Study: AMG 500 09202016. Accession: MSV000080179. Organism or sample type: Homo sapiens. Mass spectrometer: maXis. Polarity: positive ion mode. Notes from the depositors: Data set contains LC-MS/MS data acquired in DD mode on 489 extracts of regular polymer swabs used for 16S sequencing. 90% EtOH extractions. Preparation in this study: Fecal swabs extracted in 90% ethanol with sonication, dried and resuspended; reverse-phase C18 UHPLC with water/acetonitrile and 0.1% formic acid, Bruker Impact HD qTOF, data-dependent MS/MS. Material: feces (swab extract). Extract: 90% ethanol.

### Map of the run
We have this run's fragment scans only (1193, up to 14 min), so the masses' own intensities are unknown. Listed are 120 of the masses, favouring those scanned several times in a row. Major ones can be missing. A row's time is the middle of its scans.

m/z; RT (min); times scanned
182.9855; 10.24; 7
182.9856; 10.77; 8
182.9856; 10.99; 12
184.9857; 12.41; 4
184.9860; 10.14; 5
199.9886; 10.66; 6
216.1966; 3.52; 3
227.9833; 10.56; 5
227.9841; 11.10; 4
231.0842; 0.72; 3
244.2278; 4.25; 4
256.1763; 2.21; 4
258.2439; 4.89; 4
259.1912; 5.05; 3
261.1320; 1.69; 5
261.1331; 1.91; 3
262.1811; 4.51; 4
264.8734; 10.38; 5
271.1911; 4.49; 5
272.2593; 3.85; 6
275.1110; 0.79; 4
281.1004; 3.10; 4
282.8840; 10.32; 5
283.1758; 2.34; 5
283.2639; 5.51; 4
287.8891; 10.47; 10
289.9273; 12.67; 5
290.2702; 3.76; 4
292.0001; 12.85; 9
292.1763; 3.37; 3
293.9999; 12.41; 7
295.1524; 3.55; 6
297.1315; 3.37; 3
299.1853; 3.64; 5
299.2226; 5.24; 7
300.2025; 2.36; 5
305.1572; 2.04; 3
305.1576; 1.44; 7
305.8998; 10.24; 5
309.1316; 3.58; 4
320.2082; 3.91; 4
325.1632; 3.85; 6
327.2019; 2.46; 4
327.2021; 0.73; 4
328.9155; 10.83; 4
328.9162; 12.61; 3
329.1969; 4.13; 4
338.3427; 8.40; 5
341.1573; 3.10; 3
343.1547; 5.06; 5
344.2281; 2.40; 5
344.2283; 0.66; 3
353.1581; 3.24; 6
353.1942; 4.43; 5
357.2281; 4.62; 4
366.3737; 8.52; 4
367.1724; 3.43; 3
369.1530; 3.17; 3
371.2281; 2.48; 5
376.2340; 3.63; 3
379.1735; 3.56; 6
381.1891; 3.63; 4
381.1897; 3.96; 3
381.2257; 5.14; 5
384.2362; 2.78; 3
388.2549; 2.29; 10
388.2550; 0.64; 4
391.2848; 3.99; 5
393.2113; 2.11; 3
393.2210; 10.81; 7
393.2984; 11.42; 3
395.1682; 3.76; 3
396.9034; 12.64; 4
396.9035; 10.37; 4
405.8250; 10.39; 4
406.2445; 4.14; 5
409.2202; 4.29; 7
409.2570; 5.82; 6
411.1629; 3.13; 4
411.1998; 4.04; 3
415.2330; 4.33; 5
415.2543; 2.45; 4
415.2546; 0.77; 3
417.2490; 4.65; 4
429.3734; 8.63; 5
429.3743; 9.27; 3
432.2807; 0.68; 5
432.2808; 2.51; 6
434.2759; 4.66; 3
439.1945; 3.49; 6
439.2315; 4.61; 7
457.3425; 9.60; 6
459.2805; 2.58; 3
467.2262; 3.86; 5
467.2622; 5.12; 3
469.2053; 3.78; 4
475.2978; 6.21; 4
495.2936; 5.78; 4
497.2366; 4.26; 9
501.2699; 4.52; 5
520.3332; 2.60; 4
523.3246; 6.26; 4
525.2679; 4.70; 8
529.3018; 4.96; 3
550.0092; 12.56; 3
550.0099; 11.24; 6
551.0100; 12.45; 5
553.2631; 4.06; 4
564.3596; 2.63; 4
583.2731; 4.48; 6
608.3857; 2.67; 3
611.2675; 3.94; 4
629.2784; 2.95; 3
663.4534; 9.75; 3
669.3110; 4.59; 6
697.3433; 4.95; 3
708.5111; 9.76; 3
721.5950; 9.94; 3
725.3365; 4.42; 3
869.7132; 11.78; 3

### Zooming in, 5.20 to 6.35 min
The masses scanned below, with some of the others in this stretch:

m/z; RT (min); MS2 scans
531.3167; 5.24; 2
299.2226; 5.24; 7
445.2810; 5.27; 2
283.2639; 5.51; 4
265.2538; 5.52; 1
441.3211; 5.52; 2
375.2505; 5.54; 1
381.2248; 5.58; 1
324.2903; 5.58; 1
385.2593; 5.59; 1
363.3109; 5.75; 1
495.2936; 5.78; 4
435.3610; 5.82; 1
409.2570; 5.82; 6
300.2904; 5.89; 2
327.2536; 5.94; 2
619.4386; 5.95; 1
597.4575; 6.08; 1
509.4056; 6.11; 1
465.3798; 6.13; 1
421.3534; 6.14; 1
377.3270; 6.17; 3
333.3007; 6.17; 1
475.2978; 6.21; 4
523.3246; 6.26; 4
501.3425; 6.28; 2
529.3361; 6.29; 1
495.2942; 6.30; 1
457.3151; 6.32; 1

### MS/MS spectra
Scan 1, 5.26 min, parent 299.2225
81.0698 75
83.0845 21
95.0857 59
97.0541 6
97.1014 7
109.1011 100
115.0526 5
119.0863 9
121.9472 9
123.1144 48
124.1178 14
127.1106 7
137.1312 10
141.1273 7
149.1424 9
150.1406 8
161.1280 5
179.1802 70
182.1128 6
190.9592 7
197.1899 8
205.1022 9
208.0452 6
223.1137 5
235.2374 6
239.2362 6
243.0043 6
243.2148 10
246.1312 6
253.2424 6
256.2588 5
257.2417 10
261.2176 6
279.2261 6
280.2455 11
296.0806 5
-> C17H31O4+; most likely C17H30O4 as [M+H]+. No structure assigned.
Peak formulas, by exact mass:
81.0698: C6H9+
95.0857: C7H11+
97.1014: C7H13+
109.1011: C8H13+
119.0863: C9H11+
141.1273: C9H17O+
179.1802: C13H23+
197.1899: C13H25O+

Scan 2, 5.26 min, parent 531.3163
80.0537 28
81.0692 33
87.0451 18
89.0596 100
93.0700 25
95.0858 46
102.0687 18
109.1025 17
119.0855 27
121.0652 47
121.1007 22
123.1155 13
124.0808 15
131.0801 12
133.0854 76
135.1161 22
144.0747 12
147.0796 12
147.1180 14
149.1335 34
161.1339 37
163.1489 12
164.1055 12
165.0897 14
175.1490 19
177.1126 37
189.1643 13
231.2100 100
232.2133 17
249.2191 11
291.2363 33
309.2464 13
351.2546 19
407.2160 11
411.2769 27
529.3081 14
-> C27H47O10+; most likely C27H46O10 as [M+H]+. No structure assigned. A better scan would help confirm this.
Peak formulas, by exact mass:
81.0692: C6H9+
87.0451: C4H7O2+
89.0596: C4H9O2+
93.0700: C7H9+
95.0858: C7H11+
119.0855: C9H11+
121.0652: C8H9O+
121.1007: C9H13+
133.0854: C6H13O3+
135.1161: C10H15+
147.0796: C10H11O+
147.1180: C11H15+
149.1335: C11H17+
163.1489: C12H19+
175.1490: C13H19+
177.1126: C8H17O4+
189.1643: C14H21+
231.2100: C17H27+
351.2546: C21H35O4+
411.2769: C23H39O6+

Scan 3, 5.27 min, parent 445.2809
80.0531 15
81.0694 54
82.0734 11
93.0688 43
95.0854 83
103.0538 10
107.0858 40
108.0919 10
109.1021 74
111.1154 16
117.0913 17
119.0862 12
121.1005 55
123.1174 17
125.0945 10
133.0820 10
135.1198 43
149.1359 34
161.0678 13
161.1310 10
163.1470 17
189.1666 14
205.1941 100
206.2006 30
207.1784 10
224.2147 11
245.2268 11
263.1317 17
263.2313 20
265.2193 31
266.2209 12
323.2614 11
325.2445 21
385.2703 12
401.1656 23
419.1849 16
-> Tentative composition C23H41O8+. Another ion of the same compound would help confirm this.
Peak formulas, by exact mass:
81.0694: C6H9+
95.0854: C7H11+
103.0538: C8H7+
107.0858: C8H11+
109.1021: C8H13+
117.0913: C6H13O2+
119.0862: C9H11+
121.1005: C9H13+
123.1174: C9H15+
205.1941: C15H25+
245.2268: C18H29+

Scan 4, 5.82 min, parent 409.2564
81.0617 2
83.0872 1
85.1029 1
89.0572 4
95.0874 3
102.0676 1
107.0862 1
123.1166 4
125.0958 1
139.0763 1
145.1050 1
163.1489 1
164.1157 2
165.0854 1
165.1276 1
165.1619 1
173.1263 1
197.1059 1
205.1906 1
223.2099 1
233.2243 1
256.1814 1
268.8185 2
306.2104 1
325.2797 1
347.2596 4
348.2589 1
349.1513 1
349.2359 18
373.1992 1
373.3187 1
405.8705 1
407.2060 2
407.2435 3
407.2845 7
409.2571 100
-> Tentative composition C21H38NaO6+. A better scan would help confirm this.

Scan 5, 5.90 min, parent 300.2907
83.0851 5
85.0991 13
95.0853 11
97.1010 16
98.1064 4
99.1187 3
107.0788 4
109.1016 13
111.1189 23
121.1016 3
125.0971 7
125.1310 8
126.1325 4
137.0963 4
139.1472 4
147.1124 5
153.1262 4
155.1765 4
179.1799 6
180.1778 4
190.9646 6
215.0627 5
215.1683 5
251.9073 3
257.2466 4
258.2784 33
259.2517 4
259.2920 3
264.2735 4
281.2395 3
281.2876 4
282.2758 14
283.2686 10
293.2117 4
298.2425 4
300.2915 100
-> Composition C18H38NO2+; not identified further.

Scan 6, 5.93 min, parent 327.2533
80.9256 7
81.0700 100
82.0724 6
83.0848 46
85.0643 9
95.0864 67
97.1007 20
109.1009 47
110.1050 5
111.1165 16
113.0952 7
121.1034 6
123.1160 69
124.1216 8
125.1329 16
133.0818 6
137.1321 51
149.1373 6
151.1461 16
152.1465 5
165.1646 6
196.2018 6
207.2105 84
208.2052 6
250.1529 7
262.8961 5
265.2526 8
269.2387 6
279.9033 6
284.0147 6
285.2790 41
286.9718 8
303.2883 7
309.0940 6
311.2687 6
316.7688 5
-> C19H35O4+; most likely C19H34O4 as [M+H]+. No structure assigned.
Peak formulas, by exact mass:
81.0700: C6H9+
83.0848: C6H11+
85.0643: C5H9O+
95.0864: C7H11+
97.1007: C7H13+
109.1009: C8H13+
111.1165: C8H15+
113.0952: C7H13O+
123.1160: C9H15+
125.1329: C9H17+
137.1321: C10H17+
165.1646: C12H21+
207.2105: C15H27+
265.2526: C18H33O+ (CH2O3 lost)

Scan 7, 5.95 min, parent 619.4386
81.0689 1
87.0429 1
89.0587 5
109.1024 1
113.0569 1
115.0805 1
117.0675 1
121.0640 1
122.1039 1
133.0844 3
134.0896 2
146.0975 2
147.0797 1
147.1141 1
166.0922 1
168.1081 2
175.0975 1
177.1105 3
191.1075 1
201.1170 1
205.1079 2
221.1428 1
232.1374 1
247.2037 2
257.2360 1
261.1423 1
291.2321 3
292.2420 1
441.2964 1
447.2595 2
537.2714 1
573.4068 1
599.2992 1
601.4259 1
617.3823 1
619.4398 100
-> Tentative composition C31H64NaO10+. Another ion of the same compound would help confirm this.

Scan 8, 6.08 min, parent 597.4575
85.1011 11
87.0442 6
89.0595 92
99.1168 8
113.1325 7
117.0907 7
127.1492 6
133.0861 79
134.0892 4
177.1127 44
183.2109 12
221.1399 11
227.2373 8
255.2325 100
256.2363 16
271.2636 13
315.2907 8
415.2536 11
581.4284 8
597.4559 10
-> C31H65O10+; most likely C31H64O10 as [M+H]+. No structure assigned. Class: Organooxygen compounds.
Peak formulas, by exact mass:
85.1011: C6H13+
87.0442: C4H7O2+
89.0595: C4H9O2+
99.1168: C7H15+
113.1325: C8H17+
117.0907: C6H13O2+
127.1492: C9H19+
133.0861: C6H13O3+
177.1127: C8H17O4+
183.2109: C13H27+
221.1399: C10H21O5+
227.2373: C15H31O+
255.2325: C16H31O2+
271.2636: C17H35O2+
315.2907: C19H39O3+
415.2536: C18H39O10+
581.4284: C30H61O10+ (CH4 lost)
597.4559: C31H65O10+ (precursor)
Ranked candidates for C31H64O10 [M+H]+:
CCCCCCCCCCCCCOCCOCCOCCOCCOCCOCCOCCOCCOCCO, p=0.19
CC(C)CCCCCCCCCCOCCOCCOCCOCCOCCOCCOCCOCCOCCO, p=0.05
CCCCCCCCCCC(C)COCCOCCOCCOCCOCCOCCOCCOCCOCCO, p=0.04
not listed, p=0.72

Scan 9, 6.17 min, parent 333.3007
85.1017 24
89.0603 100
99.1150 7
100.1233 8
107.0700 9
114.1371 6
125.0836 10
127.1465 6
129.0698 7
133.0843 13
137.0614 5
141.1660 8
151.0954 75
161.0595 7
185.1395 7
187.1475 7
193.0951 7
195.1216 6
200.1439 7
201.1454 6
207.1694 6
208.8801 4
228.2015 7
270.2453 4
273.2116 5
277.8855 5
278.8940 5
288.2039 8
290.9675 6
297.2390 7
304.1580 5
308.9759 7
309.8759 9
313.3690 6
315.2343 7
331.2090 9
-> C19H41O4+; most likely C19H40O4 as [M+H]+. No structure assigned. Class: Organooxygen compounds.
Peak formulas, by exact mass:
85.1017: C6H13+
107.0700: C4H11O3+
Ranked candidates for C19H40O4 [M+H]+:
2-[2-(2-tridecoxyethoxy)ethoxy]ethanol, CCCCCCCCCCCCCOCCOCCOCCO, p=0.44
2-[2-[2-(2-pentyloctoxy)ethoxy]ethoxy]ethanol, CCCCCCC(CCCCC)COCCOCCOCCO, p=0.04
2-[2-(2-tridecan-5-yloxyethoxy)ethoxy]ethanol, CCCCCCCCC(CCCC)OCCOCCOCCO, p=0.04
not listed, p=0.48

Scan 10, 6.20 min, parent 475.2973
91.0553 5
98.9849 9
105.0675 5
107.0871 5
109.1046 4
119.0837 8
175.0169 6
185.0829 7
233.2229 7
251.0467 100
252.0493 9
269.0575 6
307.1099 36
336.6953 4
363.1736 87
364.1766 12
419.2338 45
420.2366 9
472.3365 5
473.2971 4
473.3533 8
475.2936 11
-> C28H44O4P+; most likely C28H43O4P as [M+H]+. No structure assigned. Class: Organic phosphoric acids and derivatives.
Peak formulas, by exact mass:
91.0553: C7H7+
98.9849: H4O4P+
251.0467: C12H12O4P+
307.1099: C16H20O4P+
363.1736: C20H28O4P+
419.2338: C24H36O4P+ (C4H8 lost)
475.2936: C28H44O4P+ (precursor)
Ranked candidates for C28H43O4P [M+H]+:
bis(2,4-ditert-butylphenyl) hydrogen phosphate, CC(C)(C)c1ccc(OP(=O)(O)Oc2ccc(C(C)(C)C)cc2C(C)(C)C)c(C(C)(C)C)c1, p=0.32
not listed, p=0.68

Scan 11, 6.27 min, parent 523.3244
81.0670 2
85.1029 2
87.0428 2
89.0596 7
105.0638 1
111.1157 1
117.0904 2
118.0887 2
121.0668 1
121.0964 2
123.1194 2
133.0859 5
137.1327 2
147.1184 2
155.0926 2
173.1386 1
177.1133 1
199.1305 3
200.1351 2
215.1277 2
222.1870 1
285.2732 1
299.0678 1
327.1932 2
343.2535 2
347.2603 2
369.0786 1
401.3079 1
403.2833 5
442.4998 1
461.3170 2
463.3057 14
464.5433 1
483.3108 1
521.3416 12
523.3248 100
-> Tentative composition C27H48NaO8+.
Peak formulas, by exact mass:
117.0904: C6H13O2+
137.1327: C10H17+
199.1305: C9H20NaO3+
215.1277: C11H19O4+
347.2603: C22H35O3+
401.3079: C26H41O3+
523.3248: C27H48NaO8+ (precursor)
Ranked candidates for C27H48O8 [M+Na]+:
2,3-diacetyloxypropyl 12-acetyloxyoctadecanoate, CCCCCCC(CCCCCCCCCCC(=O)OCC(COC(C)=O)OC(C)=O)OC(C)=O, p=0.38
not listed, p=0.62

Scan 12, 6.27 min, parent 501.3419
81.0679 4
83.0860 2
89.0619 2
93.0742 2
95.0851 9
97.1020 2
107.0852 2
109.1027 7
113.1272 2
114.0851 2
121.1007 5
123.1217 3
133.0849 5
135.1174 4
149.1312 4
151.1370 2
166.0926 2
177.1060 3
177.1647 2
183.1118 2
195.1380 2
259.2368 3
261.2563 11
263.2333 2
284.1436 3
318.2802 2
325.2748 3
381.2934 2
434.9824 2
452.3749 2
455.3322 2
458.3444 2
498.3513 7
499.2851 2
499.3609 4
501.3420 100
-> Tentative composition C27H49O8+.

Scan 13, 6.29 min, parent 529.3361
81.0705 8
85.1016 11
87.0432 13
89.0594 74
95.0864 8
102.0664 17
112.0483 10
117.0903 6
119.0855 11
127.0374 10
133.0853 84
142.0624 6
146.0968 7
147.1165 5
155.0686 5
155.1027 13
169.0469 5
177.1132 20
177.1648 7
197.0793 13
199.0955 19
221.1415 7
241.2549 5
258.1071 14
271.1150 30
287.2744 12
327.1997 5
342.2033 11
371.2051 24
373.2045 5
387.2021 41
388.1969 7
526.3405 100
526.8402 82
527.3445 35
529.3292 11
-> By mass alone: 146.0968 C10H12N+, 119.0855 C9H11+, 95.0864 C7H11+, 89.0594 C4H9O2+, 87.0432 C4H7O2+, 85.1016 C6H13+, 81.0705 C6H9+. Formula: undetermined. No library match.

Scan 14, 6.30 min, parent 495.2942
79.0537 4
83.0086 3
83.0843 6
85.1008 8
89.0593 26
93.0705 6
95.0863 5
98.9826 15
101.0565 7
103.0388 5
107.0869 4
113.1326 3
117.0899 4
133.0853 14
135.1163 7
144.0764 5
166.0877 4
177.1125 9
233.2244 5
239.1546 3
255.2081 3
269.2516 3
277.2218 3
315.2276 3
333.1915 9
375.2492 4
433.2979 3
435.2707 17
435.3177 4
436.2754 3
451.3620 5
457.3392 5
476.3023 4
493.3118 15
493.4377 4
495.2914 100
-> By mass alone: 144.0764 C5H10N3O2+, 135.1163 C10H15+, 113.1326 C8H17+, 103.0388 C4H7O3+, 95.0863 C7H11+, 93.0705 C7H9+, 89.0593 C4H9O2+, 85.1008 C6H13+, 79.0537 C6H7+. Formula: undetermined. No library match.

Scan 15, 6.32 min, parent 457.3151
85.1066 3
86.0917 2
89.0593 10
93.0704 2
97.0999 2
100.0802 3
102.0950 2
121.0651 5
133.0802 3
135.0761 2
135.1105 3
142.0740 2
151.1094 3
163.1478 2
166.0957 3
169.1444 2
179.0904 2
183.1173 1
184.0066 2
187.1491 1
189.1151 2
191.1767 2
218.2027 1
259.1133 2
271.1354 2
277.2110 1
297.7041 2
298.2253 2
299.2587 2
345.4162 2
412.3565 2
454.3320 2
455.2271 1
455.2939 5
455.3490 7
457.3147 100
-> By mass alone: 169.1444 C8H17N4+, 163.1478 C12H19+, 93.0704 C7H9+, 89.0593 C4H9O2+. Formula: undetermined. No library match.

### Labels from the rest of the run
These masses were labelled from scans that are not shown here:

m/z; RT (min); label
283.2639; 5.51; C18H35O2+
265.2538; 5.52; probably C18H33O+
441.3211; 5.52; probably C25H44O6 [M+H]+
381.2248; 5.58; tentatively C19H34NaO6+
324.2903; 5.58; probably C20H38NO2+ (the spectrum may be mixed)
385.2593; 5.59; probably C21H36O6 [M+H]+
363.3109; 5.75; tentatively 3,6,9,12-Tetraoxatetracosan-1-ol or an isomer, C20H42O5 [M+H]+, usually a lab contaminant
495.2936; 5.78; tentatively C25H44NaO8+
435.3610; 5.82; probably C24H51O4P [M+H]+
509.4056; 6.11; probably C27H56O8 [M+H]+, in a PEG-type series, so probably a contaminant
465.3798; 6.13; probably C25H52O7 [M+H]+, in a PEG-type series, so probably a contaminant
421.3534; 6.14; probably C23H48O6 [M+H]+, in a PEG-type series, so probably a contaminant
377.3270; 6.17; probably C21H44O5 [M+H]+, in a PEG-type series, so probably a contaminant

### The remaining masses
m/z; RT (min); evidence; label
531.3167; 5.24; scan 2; probably C27H46O10 [M+H]+
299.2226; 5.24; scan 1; probably C17H30O4 [M+H]+
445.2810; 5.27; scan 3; tentatively C23H41O8+
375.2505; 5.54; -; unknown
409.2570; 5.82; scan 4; tentatively C21H38NaO6+
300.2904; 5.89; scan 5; probably C18H38NO2+
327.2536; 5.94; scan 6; probably C19H34O4 [M+H]+
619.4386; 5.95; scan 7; tentatively C31H64NaO10+
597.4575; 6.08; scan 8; probably C31H64O10 [M+H]+
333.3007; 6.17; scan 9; probably C19H40O4 [M+H]+, in a PEG-type series, so probably a contaminant
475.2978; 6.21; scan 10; probably C28H43O4P [M+H]+
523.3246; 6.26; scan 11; tentatively C27H48NaO8+
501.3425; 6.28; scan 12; tentatively C27H49O8+
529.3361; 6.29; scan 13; unknown
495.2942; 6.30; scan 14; unknown
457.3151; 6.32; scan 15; unknown